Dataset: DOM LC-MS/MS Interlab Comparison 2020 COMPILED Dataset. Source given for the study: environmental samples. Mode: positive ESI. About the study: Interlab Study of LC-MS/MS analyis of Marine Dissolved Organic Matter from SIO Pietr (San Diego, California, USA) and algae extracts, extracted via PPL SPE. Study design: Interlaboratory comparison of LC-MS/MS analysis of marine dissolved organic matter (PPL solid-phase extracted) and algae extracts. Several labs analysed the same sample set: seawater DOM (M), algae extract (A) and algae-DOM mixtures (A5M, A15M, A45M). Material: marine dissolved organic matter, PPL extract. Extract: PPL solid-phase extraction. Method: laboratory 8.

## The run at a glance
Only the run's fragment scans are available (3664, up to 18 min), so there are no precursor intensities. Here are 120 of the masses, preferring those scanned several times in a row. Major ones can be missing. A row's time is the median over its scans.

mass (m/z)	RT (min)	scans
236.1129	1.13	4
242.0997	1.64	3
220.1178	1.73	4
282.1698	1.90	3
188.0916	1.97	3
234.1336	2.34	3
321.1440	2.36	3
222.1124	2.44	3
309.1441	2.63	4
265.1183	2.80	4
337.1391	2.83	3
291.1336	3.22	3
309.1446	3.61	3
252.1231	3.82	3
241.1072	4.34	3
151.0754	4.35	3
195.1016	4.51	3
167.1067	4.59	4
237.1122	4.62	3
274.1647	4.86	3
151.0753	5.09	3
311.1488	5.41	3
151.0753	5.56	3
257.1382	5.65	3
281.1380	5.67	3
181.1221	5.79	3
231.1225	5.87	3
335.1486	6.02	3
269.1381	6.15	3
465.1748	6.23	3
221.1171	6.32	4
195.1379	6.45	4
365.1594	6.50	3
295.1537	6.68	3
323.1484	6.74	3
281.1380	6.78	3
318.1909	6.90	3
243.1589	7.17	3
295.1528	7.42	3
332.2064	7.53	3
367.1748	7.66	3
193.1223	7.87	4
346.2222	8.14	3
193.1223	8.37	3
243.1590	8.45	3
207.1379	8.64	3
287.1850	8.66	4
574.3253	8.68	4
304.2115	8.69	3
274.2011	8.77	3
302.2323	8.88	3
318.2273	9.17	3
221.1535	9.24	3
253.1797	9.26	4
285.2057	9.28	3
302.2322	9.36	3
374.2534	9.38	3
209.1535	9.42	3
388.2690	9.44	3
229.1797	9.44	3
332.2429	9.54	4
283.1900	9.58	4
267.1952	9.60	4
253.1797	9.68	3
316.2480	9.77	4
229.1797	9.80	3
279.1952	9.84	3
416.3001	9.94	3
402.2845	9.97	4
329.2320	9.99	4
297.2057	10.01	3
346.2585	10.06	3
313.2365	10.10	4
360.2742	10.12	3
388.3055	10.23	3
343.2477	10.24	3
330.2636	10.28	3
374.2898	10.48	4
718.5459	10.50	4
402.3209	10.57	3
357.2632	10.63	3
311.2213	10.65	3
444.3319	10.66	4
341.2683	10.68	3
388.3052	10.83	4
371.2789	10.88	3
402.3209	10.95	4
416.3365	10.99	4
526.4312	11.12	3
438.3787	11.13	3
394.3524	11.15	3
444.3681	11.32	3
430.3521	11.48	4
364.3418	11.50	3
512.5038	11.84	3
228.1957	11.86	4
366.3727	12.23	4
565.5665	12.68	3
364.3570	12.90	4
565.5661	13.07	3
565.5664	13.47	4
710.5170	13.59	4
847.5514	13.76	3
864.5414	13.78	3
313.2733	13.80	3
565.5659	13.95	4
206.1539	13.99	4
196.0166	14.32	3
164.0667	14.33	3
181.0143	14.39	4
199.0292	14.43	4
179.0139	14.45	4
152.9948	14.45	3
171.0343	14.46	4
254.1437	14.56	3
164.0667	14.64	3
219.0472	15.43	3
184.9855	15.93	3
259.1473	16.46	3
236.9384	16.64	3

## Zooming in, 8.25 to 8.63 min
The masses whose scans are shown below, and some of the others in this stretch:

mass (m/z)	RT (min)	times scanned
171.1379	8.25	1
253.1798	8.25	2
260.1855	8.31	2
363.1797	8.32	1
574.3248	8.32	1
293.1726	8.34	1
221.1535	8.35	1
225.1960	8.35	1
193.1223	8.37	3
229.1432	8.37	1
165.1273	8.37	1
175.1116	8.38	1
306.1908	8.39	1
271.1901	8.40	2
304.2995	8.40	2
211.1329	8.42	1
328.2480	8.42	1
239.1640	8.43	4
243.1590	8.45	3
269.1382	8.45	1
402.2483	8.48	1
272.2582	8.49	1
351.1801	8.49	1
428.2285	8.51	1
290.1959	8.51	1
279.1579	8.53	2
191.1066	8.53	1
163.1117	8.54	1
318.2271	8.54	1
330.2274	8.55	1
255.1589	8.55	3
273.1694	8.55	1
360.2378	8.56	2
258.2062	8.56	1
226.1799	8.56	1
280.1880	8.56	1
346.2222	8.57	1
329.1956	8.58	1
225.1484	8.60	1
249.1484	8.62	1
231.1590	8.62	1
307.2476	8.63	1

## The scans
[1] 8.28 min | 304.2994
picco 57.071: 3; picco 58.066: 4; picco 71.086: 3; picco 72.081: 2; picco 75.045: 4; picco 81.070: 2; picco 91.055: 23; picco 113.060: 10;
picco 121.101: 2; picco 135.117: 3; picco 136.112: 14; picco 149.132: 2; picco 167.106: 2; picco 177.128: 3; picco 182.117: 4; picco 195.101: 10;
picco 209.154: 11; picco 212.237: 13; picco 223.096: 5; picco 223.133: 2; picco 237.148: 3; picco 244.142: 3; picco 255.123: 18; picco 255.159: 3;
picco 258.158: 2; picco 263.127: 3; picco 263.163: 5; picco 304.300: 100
Ion formula C21H38N+; adduct and structure open.

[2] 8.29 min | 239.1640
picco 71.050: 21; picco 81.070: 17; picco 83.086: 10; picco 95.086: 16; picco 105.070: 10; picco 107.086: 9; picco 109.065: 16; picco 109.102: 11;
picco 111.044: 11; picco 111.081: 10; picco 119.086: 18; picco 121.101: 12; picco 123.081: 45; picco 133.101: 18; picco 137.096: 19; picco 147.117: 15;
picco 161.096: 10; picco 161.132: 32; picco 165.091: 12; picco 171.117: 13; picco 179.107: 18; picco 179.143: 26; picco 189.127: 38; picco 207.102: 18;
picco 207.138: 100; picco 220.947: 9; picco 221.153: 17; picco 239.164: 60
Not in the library, but it fragments like Methyl jasmonate (CCC=CCC1C(=O)CCC1CC(=O)OC) offset by +14.0157 = +CH2. Likely C14H22O3, observed as [M+H]+. The scaffold is a hypothesis.
Annotated peaks:
m/z 71.050 C4H7O+
m/z 81.070 C6H9+
m/z 83.086 C6H11+
m/z 95.086 C7H11+
m/z 105.070 C8H9+
m/z 107.086 C8H11+
m/z 109.065 C7H9O+
m/z 109.102 C8H13+
m/z 111.081 C7H11O+
m/z 119.086 C9H11+
m/z 121.101 C9H13+
m/z 123.081 C8H11O+
m/z 133.101 C10H13+
m/z 137.096 C9H13O+
m/z 147.117 C11H15+ loss of C3H8O3
m/z 161.132 C12H17+ loss of C2H6O3
m/z 165.091 C10H13O2+ loss of C4H10O
m/z 179.107 C11H15O2+ loss of C3H8O
m/z 179.143 C12H19O+ loss of C2H4O2
m/z 189.127 C13H17O+
m/z 207.138 C13H19O2+ loss of CH4O
m/z 221.153 C14H21O2+ loss of H2O
m/z 239.164 precursor

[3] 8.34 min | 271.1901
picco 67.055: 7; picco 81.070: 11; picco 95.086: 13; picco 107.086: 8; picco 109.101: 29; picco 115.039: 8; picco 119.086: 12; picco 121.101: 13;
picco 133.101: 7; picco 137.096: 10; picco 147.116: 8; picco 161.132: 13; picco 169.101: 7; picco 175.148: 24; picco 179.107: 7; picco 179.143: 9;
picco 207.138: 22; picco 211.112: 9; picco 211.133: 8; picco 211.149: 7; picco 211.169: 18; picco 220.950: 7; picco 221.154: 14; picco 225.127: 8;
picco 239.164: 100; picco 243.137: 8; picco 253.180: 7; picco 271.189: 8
Likely formula C15H26O4 ([M+H]+, ion C15H27O4+).
Annotated peaks:
m/z 67.055 C5H7+
m/z 81.070 C6H9+
m/z 95.086 C7H11+
m/z 107.086 C8H11+
m/z 109.101 C8H13+
m/z 115.039 C5H7O3+
m/z 119.086 C9H11+
m/z 121.101 C9H13+
m/z 133.101 C10H13+
m/z 137.096 C9H13O+
m/z 147.116 C11H15+
m/z 161.132 C12H17+
m/z 169.101 C13H13+
m/z 175.148 C13H19+
m/z 179.143 C12H19O+ loss of C3H8O3
m/z 207.138 C13H19O2+
m/z 211.133 C12H19O3+ loss of C3H8O
m/z 211.169 C13H23O2+ loss of C2H4O2
m/z 221.154 C14H21O2+
m/z 239.164 C14H23O3+ loss of CH4O
m/z 253.180 C15H25O3+ loss of H2O
m/z 271.189 precursor

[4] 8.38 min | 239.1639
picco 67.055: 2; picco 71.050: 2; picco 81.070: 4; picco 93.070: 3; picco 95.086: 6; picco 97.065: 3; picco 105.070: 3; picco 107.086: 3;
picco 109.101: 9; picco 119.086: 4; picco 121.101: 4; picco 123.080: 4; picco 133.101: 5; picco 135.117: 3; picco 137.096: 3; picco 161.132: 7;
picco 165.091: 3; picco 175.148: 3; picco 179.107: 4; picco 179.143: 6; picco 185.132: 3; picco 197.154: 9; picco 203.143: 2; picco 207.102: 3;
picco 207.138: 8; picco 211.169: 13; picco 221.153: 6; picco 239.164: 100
Ion formula C14H23O3+; adduct and structure open.
Annotated peaks:
m/z 67.055 C5H7+
m/z 71.050 C4H7O+
m/z 81.070 C6H9+
m/z 93.070 C7H9+
m/z 95.086 C7H11+
m/z 97.065 C6H9O+
m/z 105.070 C8H9+
m/z 107.086 C8H11+
m/z 109.101 C8H13+
m/z 119.086 C9H11+
m/z 121.101 C9H13+
m/z 123.080 C8H11O+
m/z 133.101 C10H13+
m/z 135.117 C10H15+
m/z 137.096 C9H13O+
m/z 161.132 C12H17+ loss of C2H6O3
m/z 165.091 C10H13O2+ loss of C4H10O
m/z 175.148 C13H19+ loss of CH2O2 + H2O
m/z 179.107 C11H15O2+ loss of C3H8O
m/z 179.143 C12H19O+ loss of C2H4O2
m/z 185.132 C14H17+ loss of 3 H2O
m/z 197.154 C12H21O2+ loss of C2H2O
m/z 203.143 C14H19O+ loss of 2 H2O
m/z 207.138 C13H19O2+ loss of CH4O
m/z 211.169 C13H23O2+ loss of CO
m/z 221.153 C14H21O2+ loss of H2O
m/z 239.164 precursor

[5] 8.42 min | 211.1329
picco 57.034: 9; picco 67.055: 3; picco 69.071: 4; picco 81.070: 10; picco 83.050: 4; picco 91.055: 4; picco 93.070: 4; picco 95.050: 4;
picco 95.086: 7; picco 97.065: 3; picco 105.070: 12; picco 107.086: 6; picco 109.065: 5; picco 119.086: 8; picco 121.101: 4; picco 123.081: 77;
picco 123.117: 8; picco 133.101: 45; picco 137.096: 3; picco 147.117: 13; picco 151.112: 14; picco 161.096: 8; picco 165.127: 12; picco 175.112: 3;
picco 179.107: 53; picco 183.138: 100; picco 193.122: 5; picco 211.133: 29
Ion formula C12H19O3+; adduct and structure open.
Annotated peaks:
m/z 57.034 C3H5O+
m/z 69.071 C5H9+
m/z 81.070 C6H9+
m/z 91.055 C7H7+
m/z 93.070 C7H9+
m/z 95.086 C7H11+
m/z 105.070 C8H9+
m/z 107.086 C8H11+
m/z 109.065 C7H9O+
m/z 119.086 C9H11+ loss of C3H8O3
m/z 123.081 C8H11O+ loss of C4H8O2
m/z 123.117 C9H15+ loss of C3H4O3
m/z 133.101 C10H13+ loss of C2H6O3
m/z 147.117 C11H15+ loss of CH2O2 + H2O
m/z 151.112 C10H15O+ loss of C2H4O2
m/z 161.096 C11H13O+
m/z 165.127 C11H17O+ loss of CH2O2
m/z 179.107 C11H15O2+ loss of CH4O
m/z 183.138 C11H19O2+ loss of CO
m/z 193.122 C12H17O2+ loss of H2O
m/z 211.133 precursor

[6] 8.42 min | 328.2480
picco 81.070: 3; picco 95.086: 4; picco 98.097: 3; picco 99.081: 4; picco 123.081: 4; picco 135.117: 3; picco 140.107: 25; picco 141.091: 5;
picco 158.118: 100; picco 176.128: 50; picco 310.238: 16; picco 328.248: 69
Level 3: C18H33NO4 | [M+H]+ | CC(C)CC1NC(=O)CCCCCCCC(C)OC(=O)CC1O or isomer.
Annotated peaks:
m/z 123.081 C8H11O+
m/z 135.117 C10H15+
m/z 140.107 C8H14NO+
m/z 158.118 C8H16NO2+
m/z 176.128 C8H18NO3+
m/z 310.238 C18H32NO3+ loss of H2O
m/z 328.248 precursor

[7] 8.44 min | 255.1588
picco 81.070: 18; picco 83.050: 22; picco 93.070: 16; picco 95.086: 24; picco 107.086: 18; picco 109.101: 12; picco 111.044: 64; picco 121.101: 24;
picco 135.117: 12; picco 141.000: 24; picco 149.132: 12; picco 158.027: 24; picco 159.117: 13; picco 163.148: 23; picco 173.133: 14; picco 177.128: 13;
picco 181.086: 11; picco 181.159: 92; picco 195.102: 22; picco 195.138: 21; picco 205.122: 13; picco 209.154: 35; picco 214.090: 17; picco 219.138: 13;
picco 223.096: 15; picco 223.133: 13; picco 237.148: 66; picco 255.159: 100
Ion formula C14H23O4+; adduct and structure open.
Annotated peaks:
m/z 81.070 C6H9+
m/z 83.050 C5H7O+
m/z 93.070 C7H9+
m/z 95.086 C7H11+
m/z 107.086 C8H11+
m/z 109.101 C8H13+
m/z 111.044 C6H7O2+
m/z 121.101 C9H13+
m/z 135.117 C10H15+
m/z 149.132 C11H17+
m/z 159.117 C12H15+
m/z 163.148 C12H19+ loss of C2H4O4
m/z 173.133 C13H17+
m/z 177.128 C12H17O+ loss of C2H6O3
m/z 181.086 C10H13O3+ loss of C4H10O
m/z 181.159 C12H21O+ loss of C2H2O3
m/z 195.102 C11H15O3+ loss of C3H8O
m/z 195.138 C12H19O2+ loss of C2H4O2
m/z 205.122 C13H17O2+
m/z 209.154 C13H21O2+ loss of CH2O2
m/z 219.138 C14H19O2+ loss of 2 H2O
m/z 223.133 C13H19O3+ loss of CH4O
m/z 237.148 C14H21O3+ loss of H2O
m/z 255.159 precursor

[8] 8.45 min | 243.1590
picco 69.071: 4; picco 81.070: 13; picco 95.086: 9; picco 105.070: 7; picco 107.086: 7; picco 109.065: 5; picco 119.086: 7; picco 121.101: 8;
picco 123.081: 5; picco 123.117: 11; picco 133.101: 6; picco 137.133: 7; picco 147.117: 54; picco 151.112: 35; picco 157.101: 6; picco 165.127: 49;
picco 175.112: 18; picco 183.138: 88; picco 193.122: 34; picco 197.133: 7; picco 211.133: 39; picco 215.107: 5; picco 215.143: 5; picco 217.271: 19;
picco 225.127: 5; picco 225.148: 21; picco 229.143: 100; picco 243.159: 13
Likely formula C13H22O4 ([M+H]+, ion C13H23O4+).
Annotated peaks:
m/z 69.071 C5H9+
m/z 81.070 C6H9+
m/z 95.086 C7H11+
m/z 105.070 C8H9+
m/z 107.086 C8H11+
m/z 109.065 C7H9O+
m/z 119.086 C9H11+
m/z 121.101 C9H13+
m/z 123.081 C8H11O+
m/z 123.117 C9H15+
m/z 133.101 C10H13+
m/z 137.133 C10H17+
m/z 147.117 C11H15+
m/z 151.112 C10H15O+ loss of C3H8O3
m/z 157.101 C12H13+
m/z 165.127 C11H17O+ loss of C2H6O3
m/z 175.112 C12H15O+
m/z 183.138 C11H19O2+ loss of C2H4O2
m/z 193.122 C12H17O2+
m/z 211.133 C12H19O3+ loss of CH4O
m/z 225.148 C13H21O3+ loss of H2O
m/z 229.143 C12H21O4+ loss of CH2
m/z 243.159 precursor

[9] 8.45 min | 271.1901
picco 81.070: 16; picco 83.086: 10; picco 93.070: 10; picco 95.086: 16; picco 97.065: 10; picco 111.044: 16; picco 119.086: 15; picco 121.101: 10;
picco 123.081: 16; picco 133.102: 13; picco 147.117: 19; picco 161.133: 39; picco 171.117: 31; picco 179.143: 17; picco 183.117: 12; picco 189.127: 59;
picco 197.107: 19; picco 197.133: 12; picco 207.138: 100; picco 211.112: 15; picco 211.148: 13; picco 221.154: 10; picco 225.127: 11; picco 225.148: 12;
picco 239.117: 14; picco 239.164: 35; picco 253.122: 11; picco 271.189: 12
Likely formula C15H26O4 ([M+H]+, ion C15H27O4+).
Annotated peaks:
m/z 81.070 C6H9+
m/z 83.086 C6H11+
m/z 93.070 C7H9+
m/z 95.086 C7H11+
m/z 97.065 C6H9O+
m/z 111.044 C6H7O2+
m/z 119.086 C9H11+
m/z 121.101 C9H13+
m/z 123.081 C8H11O+
m/z 133.102 C10H13+
m/z 147.117 C11H15+
m/z 161.133 C12H17+
m/z 171.117 C13H15+
m/z 179.143 C12H19O+ loss of C3H8O3
m/z 183.117 C14H15+
m/z 189.127 C13H17O+
m/z 207.138 C13H19O2+
m/z 221.154 C14H21O2+
m/z 225.148 C13H21O3+ loss of C2H6O
m/z 239.164 C14H23O3+ loss of CH4O
m/z 271.189 precursor

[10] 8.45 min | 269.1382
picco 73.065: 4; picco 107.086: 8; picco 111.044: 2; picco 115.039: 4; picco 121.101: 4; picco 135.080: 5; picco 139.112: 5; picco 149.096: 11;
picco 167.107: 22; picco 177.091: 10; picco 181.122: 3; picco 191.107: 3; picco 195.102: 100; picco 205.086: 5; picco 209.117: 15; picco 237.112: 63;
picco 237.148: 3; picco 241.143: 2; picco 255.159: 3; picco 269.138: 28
Likely formula C14H20O5 ([M+H]+, ion C14H21O5+).
Annotated peaks:
m/z 107.086 C8H11+
m/z 115.039 C5H7O3+
m/z 121.101 C9H13+
m/z 135.080 C9H11O+
m/z 139.112 C9H15O+
m/z 149.096 C10H13O+
m/z 167.107 C10H15O2+
m/z 177.091 C11H13O2+ loss of C3H8O3
m/z 195.102 C11H15O3+ loss of C3H6O2
m/z 205.086 C12H13O3+
m/z 209.117 C12H17O3+ loss of C2H4O2
m/z 237.112 C13H17O4+ loss of CH4O
m/z 269.138 precursor

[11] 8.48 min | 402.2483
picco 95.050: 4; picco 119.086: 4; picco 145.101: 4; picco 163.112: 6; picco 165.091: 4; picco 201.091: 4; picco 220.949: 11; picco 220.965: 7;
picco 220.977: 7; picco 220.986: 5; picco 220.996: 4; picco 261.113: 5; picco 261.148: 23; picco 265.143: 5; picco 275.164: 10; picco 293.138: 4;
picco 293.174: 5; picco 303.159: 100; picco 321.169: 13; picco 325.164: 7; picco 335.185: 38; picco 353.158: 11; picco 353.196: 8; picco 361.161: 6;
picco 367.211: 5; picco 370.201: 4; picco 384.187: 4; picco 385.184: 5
Likely formula C20H32O7 ([M+NH4]+, ion C20H36NO7+).
Annotated peaks:
m/z 145.101 C11H13+
m/z 163.112 C11H15O+
m/z 165.091 C10H13O2+
m/z 275.164 C17H23O3+
m/z 293.174 C17H25O4+
m/z 303.159 C18H23O4+
m/z 335.185 C19H27O5+
m/z 353.196 C19H29O6+
m/z 367.211 C20H31O6+ loss of H2O + NH3

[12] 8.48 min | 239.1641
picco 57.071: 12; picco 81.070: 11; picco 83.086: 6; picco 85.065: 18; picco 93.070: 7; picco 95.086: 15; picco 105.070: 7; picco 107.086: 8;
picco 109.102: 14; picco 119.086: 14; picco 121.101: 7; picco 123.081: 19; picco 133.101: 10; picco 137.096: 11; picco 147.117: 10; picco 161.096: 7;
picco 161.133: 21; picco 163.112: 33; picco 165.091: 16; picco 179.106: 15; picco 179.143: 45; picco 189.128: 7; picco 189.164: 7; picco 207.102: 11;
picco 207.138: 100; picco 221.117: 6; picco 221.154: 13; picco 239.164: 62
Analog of Methyl jasmonate (CCC=CCC1C(=O)CCC1CC(=O)OC); mass difference +14.0157, +CH2. Ion C14H23O3+, neutral C14H22O3. Probably one more CH2 (methylated form or homolog); the site is not known. Treat the relationship as a lead only.
Annotated peaks:
m/z 57.071 C4H9+
m/z 81.070 C6H9+
m/z 83.086 C6H11+
m/z 85.065 C5H9O+
m/z 93.070 C7H9+
m/z 95.086 C7H11+
m/z 105.070 C8H9+
m/z 107.086 C8H11+
m/z 109.102 C8H13+
m/z 119.086 C9H11+
m/z 121.101 C9H13+
m/z 123.081 C8H11O+
m/z 133.101 C10H13+
m/z 137.096 C9H13O+
m/z 147.117 C11H15+ loss of C3H8O3
m/z 161.133 C12H17+ loss of C2H6O3
m/z 163.112 C11H15O+ loss of C3H8O2
m/z 165.091 C10H13O2+ loss of C4H10O
m/z 179.106 C11H15O2+ loss of C3H8O
m/z 179.143 C12H19O+ loss of C2H4O2
m/z 189.128 C13H17O+
m/z 207.138 C13H19O2+ loss of CH4O
m/z 221.154 C14H21O2+ loss of H2O
m/z 239.164 precursor

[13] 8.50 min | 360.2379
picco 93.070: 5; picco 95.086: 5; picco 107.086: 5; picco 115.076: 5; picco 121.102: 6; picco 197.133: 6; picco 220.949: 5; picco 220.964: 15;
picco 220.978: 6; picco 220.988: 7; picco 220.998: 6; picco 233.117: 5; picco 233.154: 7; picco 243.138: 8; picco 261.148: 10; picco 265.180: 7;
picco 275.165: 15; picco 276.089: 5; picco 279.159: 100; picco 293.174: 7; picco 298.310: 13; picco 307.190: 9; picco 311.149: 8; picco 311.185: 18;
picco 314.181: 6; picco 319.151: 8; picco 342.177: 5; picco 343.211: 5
Likely formula C18H30O6 ([M+NH4]+, ion C18H34NO6+).
Annotated peaks:
m/z 93.070 C7H9+
m/z 95.086 C7H11+
m/z 107.086 C8H11+
m/z 115.076 C6H11O2+
m/z 121.102 C9H13+
m/z 197.133 C15H17+
m/z 233.154 C15H21O2+
m/z 243.138 C16H19O2+
m/z 261.148 C16H21O3+
m/z 265.180 C16H25O3+
m/z 275.165 C17H23O3+
m/z 279.159 C16H23O4+

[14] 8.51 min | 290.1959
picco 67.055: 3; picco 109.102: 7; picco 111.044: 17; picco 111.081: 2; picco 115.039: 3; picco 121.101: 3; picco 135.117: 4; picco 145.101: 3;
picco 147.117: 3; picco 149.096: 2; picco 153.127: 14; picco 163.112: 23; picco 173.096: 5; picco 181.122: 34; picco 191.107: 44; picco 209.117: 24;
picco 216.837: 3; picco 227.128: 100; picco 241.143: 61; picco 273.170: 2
Likely formula C14H24O5 ([M+NH4]+, ion C14H28NO5+).
Annotated peaks:
m/z 109.102 C8H13+
m/z 111.044 C6H7O2+
m/z 135.117 C10H15+
m/z 153.127 C10H17O+
m/z 163.112 C11H15O+
m/z 173.096 C12H13O+
m/z 181.122 C11H17O2+
m/z 191.107 C12H15O2+
m/z 209.117 C12H17O3+
m/z 227.128 C12H19O4+
m/z 241.143 C13H21O4+

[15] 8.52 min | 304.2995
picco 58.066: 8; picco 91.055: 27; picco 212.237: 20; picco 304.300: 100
Benzododecinium, CCCCCCCCCCCC[N+](C)(C)Cc1ccccc1 or a close isomer (C21H38N, [M]+). Class: Benzene and substituted derivatives.
Ranked candidates for C21H38N [M]+:
Benzododecinium, CCCCCCCCCCCC[N+](C)(C)Cc1ccccc1 (48%)
not listed (52%)
Annotated peaks:
m/z 58.066 C3H8N+
m/z 91.055 C7H7+
m/z 212.237 C14H30N+ loss of C7H8
m/z 304.300 precursor

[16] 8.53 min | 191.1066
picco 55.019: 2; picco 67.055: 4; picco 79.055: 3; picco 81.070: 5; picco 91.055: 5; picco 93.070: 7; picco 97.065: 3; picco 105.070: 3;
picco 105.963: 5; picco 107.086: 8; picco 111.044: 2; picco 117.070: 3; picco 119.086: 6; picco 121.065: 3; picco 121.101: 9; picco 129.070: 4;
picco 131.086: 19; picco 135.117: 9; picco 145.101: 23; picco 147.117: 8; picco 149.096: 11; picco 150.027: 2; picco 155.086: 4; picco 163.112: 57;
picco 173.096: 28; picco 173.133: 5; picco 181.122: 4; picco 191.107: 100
Ion formula C12H15O2+; adduct and structure open.
Annotated peaks:
m/z 67.055 C5H7+
m/z 79.055 C6H7+
m/z 81.070 C6H9+
m/z 91.055 C7H7+
m/z 93.070 C7H9+ loss of C5H6O2
m/z 97.065 C6H9O+ loss of C6H6O
m/z 105.070 C8H9+ loss of C4H6O2
m/z 107.086 C8H11+ loss of C4H4O2
m/z 111.044 C6H7O2+ loss of C6H8
m/z 117.070 C9H9+ loss of C3H6O2
m/z 119.086 C9H11+ loss of C3H4O2
m/z 121.065 C8H9O+ loss of C4H6O
m/z 121.101 C9H13+ loss of C3H2O2
m/z 129.070 C10H9+ loss of C2H6O2
m/z 131.086 C10H11+ loss of C2H4O2
m/z 135.117 C10H15+ loss of C2O2
m/z 145.101 C11H13+ loss of CH2O2
m/z 147.117 C11H15+ loss of CO2
m/z 149.096 C10H13O+ loss of C2H2O
m/z 155.086 C12H11+ loss of 2 H2O
m/z 163.112 C11H15O+ loss of CO
m/z 173.096 C12H13O+ loss of H2O
m/z 191.107 precursor

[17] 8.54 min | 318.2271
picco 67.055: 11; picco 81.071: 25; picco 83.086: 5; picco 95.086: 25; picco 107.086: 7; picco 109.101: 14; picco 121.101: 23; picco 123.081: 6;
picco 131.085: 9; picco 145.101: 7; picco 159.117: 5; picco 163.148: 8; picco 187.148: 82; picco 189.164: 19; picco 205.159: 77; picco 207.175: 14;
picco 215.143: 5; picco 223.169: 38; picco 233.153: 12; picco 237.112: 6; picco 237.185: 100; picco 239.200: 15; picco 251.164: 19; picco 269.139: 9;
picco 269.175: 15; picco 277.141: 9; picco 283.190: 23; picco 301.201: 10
Ion formula C16H32NO5+; adduct and structure open.
Annotated peaks:
m/z 67.055 C5H7+
m/z 81.071 C6H9+
m/z 83.086 C6H11+
m/z 95.086 C7H11+
m/z 107.086 C8H11+
m/z 109.101 C8H13+
m/z 121.101 C9H13+
m/z 123.081 C8H11O+
m/z 131.085 C10H11+
m/z 145.101 C11H13+
m/z 159.117 C12H15+
m/z 163.148 C12H19+
m/z 187.148 C14H19+
m/z 189.164 C14H21+
m/z 205.159 C14H21O+
m/z 207.175 C14H23O+
m/z 215.143 C15H19O+
m/z 223.169 C14H23O2+
m/z 233.153 C15H21O2+
m/z 237.185 C15H25O2+
m/z 239.200 C15H27O2+ loss of CH5NO3
m/z 251.164 C15H23O3+
m/z 269.175 C15H25O4+
m/z 283.190 C16H27O4+ loss of H2O + NH3
m/z 301.201 C16H29O5+ loss of NH3

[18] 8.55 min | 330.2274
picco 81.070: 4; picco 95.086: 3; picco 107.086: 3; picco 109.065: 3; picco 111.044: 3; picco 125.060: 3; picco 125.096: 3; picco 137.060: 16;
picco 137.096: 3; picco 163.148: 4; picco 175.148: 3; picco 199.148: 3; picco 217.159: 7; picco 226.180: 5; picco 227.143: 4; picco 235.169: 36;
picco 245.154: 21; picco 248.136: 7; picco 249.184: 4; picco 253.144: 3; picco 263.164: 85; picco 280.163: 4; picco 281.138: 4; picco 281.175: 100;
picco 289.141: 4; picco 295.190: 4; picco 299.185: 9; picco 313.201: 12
Ion formula C17H32NO5+; adduct and structure open.
Annotated peaks:
m/z 137.060 C8H9O2+
m/z 217.159 C15H21O+
m/z 235.169 C15H23O2+
m/z 245.154 C16H21O2+
m/z 263.164 C16H23O3+
m/z 281.175 C16H25O4+
m/z 299.185 C16H27O5+ loss of CH5N
m/z 313.201 C17H29O5+ loss of NH3

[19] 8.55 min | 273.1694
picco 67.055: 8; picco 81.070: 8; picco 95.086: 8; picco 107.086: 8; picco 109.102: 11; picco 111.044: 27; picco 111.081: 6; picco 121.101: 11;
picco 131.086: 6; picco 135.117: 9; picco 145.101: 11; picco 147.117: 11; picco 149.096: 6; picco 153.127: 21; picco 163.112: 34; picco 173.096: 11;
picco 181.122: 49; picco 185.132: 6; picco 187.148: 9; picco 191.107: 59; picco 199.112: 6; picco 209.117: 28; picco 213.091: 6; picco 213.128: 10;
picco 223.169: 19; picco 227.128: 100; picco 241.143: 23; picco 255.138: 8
Appears at about the same time as scan 14, and the two masses fit one molecule, C14H24O5, as [M+NH4]+ there and [M+H]+ here. That would make the ion C14H25O5+.
Annotated peaks:
m/z 67.055 C5H7+
m/z 81.070 C6H9+
m/z 95.086 C7H11+
m/z 107.086 C8H11+
m/z 109.102 C8H13+
m/z 111.044 C6H7O2+
m/z 111.081 C7H11O+
m/z 121.101 C9H13+
m/z 131.086 C10H11+
m/z 135.117 C10H15+
m/z 145.101 C11H13+
m/z 147.117 C11H15+
m/z 149.096 C10H13O+
m/z 153.127 C10H17O+
m/z 163.112 C11H15O+
m/z 173.096 C12H13O+
m/z 181.122 C11H17O2+ loss of C3H8O3
m/z 191.107 C12H15O2+
m/z 209.117 C12H17O3+
m/z 227.128 C12H19O4+ loss of C2H6O
m/z 241.143 C13H21O4+ loss of CH4O

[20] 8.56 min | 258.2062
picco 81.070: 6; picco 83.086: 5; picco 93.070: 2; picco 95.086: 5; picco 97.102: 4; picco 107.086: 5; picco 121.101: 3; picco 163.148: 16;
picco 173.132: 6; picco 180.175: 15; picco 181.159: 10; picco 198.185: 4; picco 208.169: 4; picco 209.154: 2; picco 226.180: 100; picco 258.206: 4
Likely formula C14H27NO3 ([M+H]+, ion C14H28NO3+).
Ranked candidates for C14H27NO3 [M+H]+:
COC(=O)CCCCCCCCCCCC(N)=O (in silico) (9%)
14-amino-14-oxotetradecanoic acid, NC(=O)CCCCCCCCCCCCC(=O)O (in silico) (3%)
not listed (88%)
Annotated peaks:
m/z 81.070 C6H9+
m/z 83.086 C6H11+
m/z 95.086 C7H11+
m/z 107.086 C8H11+
m/z 163.148 C12H19+
m/z 173.132 C13H17+
m/z 180.175 C12H22N+ loss of C2H6O3
m/z 181.159 C12H21O+ loss of C2H7NO2
m/z 198.185 C12H24NO+ loss of C2H4O2
m/z 226.180 C13H24NO2+ loss of CH4O
m/z 258.206 precursor

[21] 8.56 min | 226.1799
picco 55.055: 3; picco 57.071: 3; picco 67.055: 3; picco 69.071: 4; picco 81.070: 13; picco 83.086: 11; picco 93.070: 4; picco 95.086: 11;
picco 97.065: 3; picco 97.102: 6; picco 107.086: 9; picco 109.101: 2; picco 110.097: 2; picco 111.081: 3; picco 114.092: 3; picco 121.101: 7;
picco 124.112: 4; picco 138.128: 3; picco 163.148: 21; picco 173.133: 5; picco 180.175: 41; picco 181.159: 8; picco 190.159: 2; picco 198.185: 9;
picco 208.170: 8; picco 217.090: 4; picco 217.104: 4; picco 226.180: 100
Ion formula C13H24NO2+; adduct and structure open.
Annotated peaks:
m/z 55.055 C4H7+
m/z 57.071 C4H9+
m/z 67.055 C5H7+
m/z 69.071 C5H9+
m/z 81.070 C6H9+
m/z 83.086 C6H11+
m/z 93.070 C7H9+
m/z 95.086 C7H11+
m/z 97.065 C6H9O+
m/z 97.102 C7H13+
m/z 107.086 C8H11+
m/z 109.101 C8H13+
m/z 110.097 C7H12N+
m/z 111.081 C7H11O+
m/z 114.092 C6H12NO+
m/z 121.101 C9H13+
m/z 124.112 C8H14N+
m/z 138.128 C9H16N+ loss of C4H8O2
m/z 163.148 C12H19+ loss of CH5NO2
m/z 173.133 C13H17+ loss of 2 H2O + NH3
m/z 180.175 C12H22N+ loss of CH2O2
m/z 181.159 C12H21O+ loss of CH3NO
m/z 190.159 C13H20N+ loss of 2 H2O
m/z 198.185 C12H24NO+ loss of CO
m/z 208.170 C13H22NO+ loss of H2O
m/z 226.180 precursor

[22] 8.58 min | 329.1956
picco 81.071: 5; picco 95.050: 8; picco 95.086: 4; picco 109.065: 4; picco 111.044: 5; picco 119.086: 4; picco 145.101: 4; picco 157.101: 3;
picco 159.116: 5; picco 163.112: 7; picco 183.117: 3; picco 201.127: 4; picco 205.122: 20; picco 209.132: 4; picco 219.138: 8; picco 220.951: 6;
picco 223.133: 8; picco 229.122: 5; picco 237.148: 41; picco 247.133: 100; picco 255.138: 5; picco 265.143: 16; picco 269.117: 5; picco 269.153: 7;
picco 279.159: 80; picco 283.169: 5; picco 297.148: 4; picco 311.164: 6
Likely formula C17H28O6 ([M+H]+, ion C17H29O6+).
Annotated peaks:
m/z 81.071 C6H9+
m/z 95.050 C6H7O+
m/z 95.086 C7H11+
m/z 111.044 C6H7O2+
m/z 145.101 C11H13+
m/z 159.116 C12H15+
m/z 163.112 C11H15O+
m/z 201.127 C14H17O+
m/z 219.138 C14H19O2+
m/z 223.133 C13H19O3+
m/z 237.148 C14H21O3+ loss of C3H8O3
m/z 247.133 C15H19O3+
m/z 265.143 C15H21O4+
m/z 279.159 C16H23O4+

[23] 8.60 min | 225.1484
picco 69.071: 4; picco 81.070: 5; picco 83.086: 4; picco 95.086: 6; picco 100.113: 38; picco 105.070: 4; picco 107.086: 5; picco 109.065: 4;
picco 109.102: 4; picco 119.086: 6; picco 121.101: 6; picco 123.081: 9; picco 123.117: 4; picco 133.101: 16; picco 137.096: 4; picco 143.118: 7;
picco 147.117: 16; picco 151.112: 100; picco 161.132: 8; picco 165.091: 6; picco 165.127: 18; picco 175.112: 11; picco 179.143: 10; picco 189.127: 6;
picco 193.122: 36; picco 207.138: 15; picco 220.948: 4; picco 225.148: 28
Likely formula C13H20O3 ([M+H]+, ion C13H21O3+).
Annotated peaks:
m/z 81.070 C6H9+
m/z 83.086 C6H11+
m/z 95.086 C7H11+
m/z 105.070 C8H9+
m/z 107.086 C8H11+
m/z 109.065 C7H9O+
m/z 109.102 C8H13+
m/z 119.086 C9H11+
m/z 121.101 C9H13+
m/z 123.081 C8H11O+
m/z 123.117 C9H15+
m/z 133.101 C10H13+ loss of C3H8O3
m/z 137.096 C9H13O+ loss of C4H8O2
m/z 147.117 C11H15+ loss of C2H6O3
m/z 151.112 C10H15O+ loss of C3H6O2
m/z 161.132 C12H17+ loss of CH2O2 + H2O
m/z 165.091 C10H13O2+ loss of C3H8O
m/z 165.127 C11H17O+ loss of C2H4O2
m/z 175.112 C12H15O+
m/z 179.143 C12H19O+ loss of CH2O2
m/z 189.127 C13H17O+ loss of 2 H2O
m/z 193.122 C12H17O2+ loss of CH4O
m/z 207.138 C13H19O2+ loss of H2O
m/z 225.148 precursor

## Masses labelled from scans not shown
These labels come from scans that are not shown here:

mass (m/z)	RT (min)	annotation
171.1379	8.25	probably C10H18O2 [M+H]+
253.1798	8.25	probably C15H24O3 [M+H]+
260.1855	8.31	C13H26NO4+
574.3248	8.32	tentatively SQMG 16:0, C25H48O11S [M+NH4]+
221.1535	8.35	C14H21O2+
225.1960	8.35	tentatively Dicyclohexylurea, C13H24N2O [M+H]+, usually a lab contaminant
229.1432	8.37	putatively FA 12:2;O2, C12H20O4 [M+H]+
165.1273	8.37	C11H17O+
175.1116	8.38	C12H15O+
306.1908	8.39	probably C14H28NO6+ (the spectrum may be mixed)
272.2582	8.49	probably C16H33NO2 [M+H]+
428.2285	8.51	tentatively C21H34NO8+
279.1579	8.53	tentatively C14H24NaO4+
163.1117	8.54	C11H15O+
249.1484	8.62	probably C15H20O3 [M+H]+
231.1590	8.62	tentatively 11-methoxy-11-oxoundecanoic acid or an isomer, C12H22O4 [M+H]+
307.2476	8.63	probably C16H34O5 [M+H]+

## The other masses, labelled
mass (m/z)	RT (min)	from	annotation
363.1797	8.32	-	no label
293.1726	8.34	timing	probably [M+Na]+ of the molecule that gives 271.1901 (C15H26O4)
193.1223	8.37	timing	probably [M+H-2H2O]+ of the molecule that gives 229.1432 (putatively FA 12:2;O2)
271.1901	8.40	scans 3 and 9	probably C15H26O4 [M+H]+
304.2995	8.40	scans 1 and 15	Benzododecinium or an isomer, C21H38N [M]+, usually a lab contaminant
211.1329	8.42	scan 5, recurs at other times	C12H19O3+ (perhaps background, or a peak's tail)
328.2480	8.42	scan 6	tentatively CC(C)CC1NC(=O)CCCCCCCC(C)OC(=O)CC1O or an isomer, C18H33NO4 [M+H]+
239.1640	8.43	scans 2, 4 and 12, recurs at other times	probably C14H22O3 [M+H]+ (perhaps background, or a peak's tail)
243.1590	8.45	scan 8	probably C13H22O4 [M+H]+
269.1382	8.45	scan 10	probably C14H20O5 [M+H]+
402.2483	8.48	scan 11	probably C20H32O7 [M+NH4]+
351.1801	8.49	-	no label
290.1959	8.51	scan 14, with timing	probably [M+NH4]+ of the molecule that gives 273.1694 (C14H24O5)
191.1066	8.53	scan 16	C12H15O2+
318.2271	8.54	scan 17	C16H32NO5+
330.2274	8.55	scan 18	C17H32NO5+
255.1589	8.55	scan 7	C14H23O4+
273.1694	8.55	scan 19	probably C14H24O5 [M+H]+
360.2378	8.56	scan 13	probably C18H30O6 [M+NH4]+
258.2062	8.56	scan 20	probably C14H27NO3 [M+H]+
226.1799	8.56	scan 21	C13H24NO2+
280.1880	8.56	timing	probably [M+Na]+ of the molecule that gives 258.2062 (C14H27NO3)
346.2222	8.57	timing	probably [M+NH4]+ of the molecule that gives 329.1956 (C17H28O6)
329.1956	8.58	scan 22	probably C17H28O6 [M+H]+
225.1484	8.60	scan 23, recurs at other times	probably C13H20O3 [M+H]+ (perhaps background, or a peak's tail)

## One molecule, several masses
- At 8.37 min, 2 masses probably come from one molecule, putatively FA 12:2;O2 (C12H20O4): 229.1432 [M+H]+ and 193.1223 [M+H-2H2O]+.
- At 8.40 min, 2 masses probably come from one molecule, C15H26O4: 271.1901 [M+H]+ and 293.1726 [M+Na]+.
- At 8.55 min, 2 masses probably come from one molecule, C14H24O5: 273.1694 [M+H]+ and 290.1959 [M+NH4]+.
- At 8.56 min, 2 masses probably come from one molecule, C14H27NO3: 258.2062 [M+H]+ and 280.1880 [M+Na]+.
- At 8.58 min, 2 masses probably come from one molecule, C17H28O6: 329.1956 [M+H]+ and 346.2222 [M+NH4]+.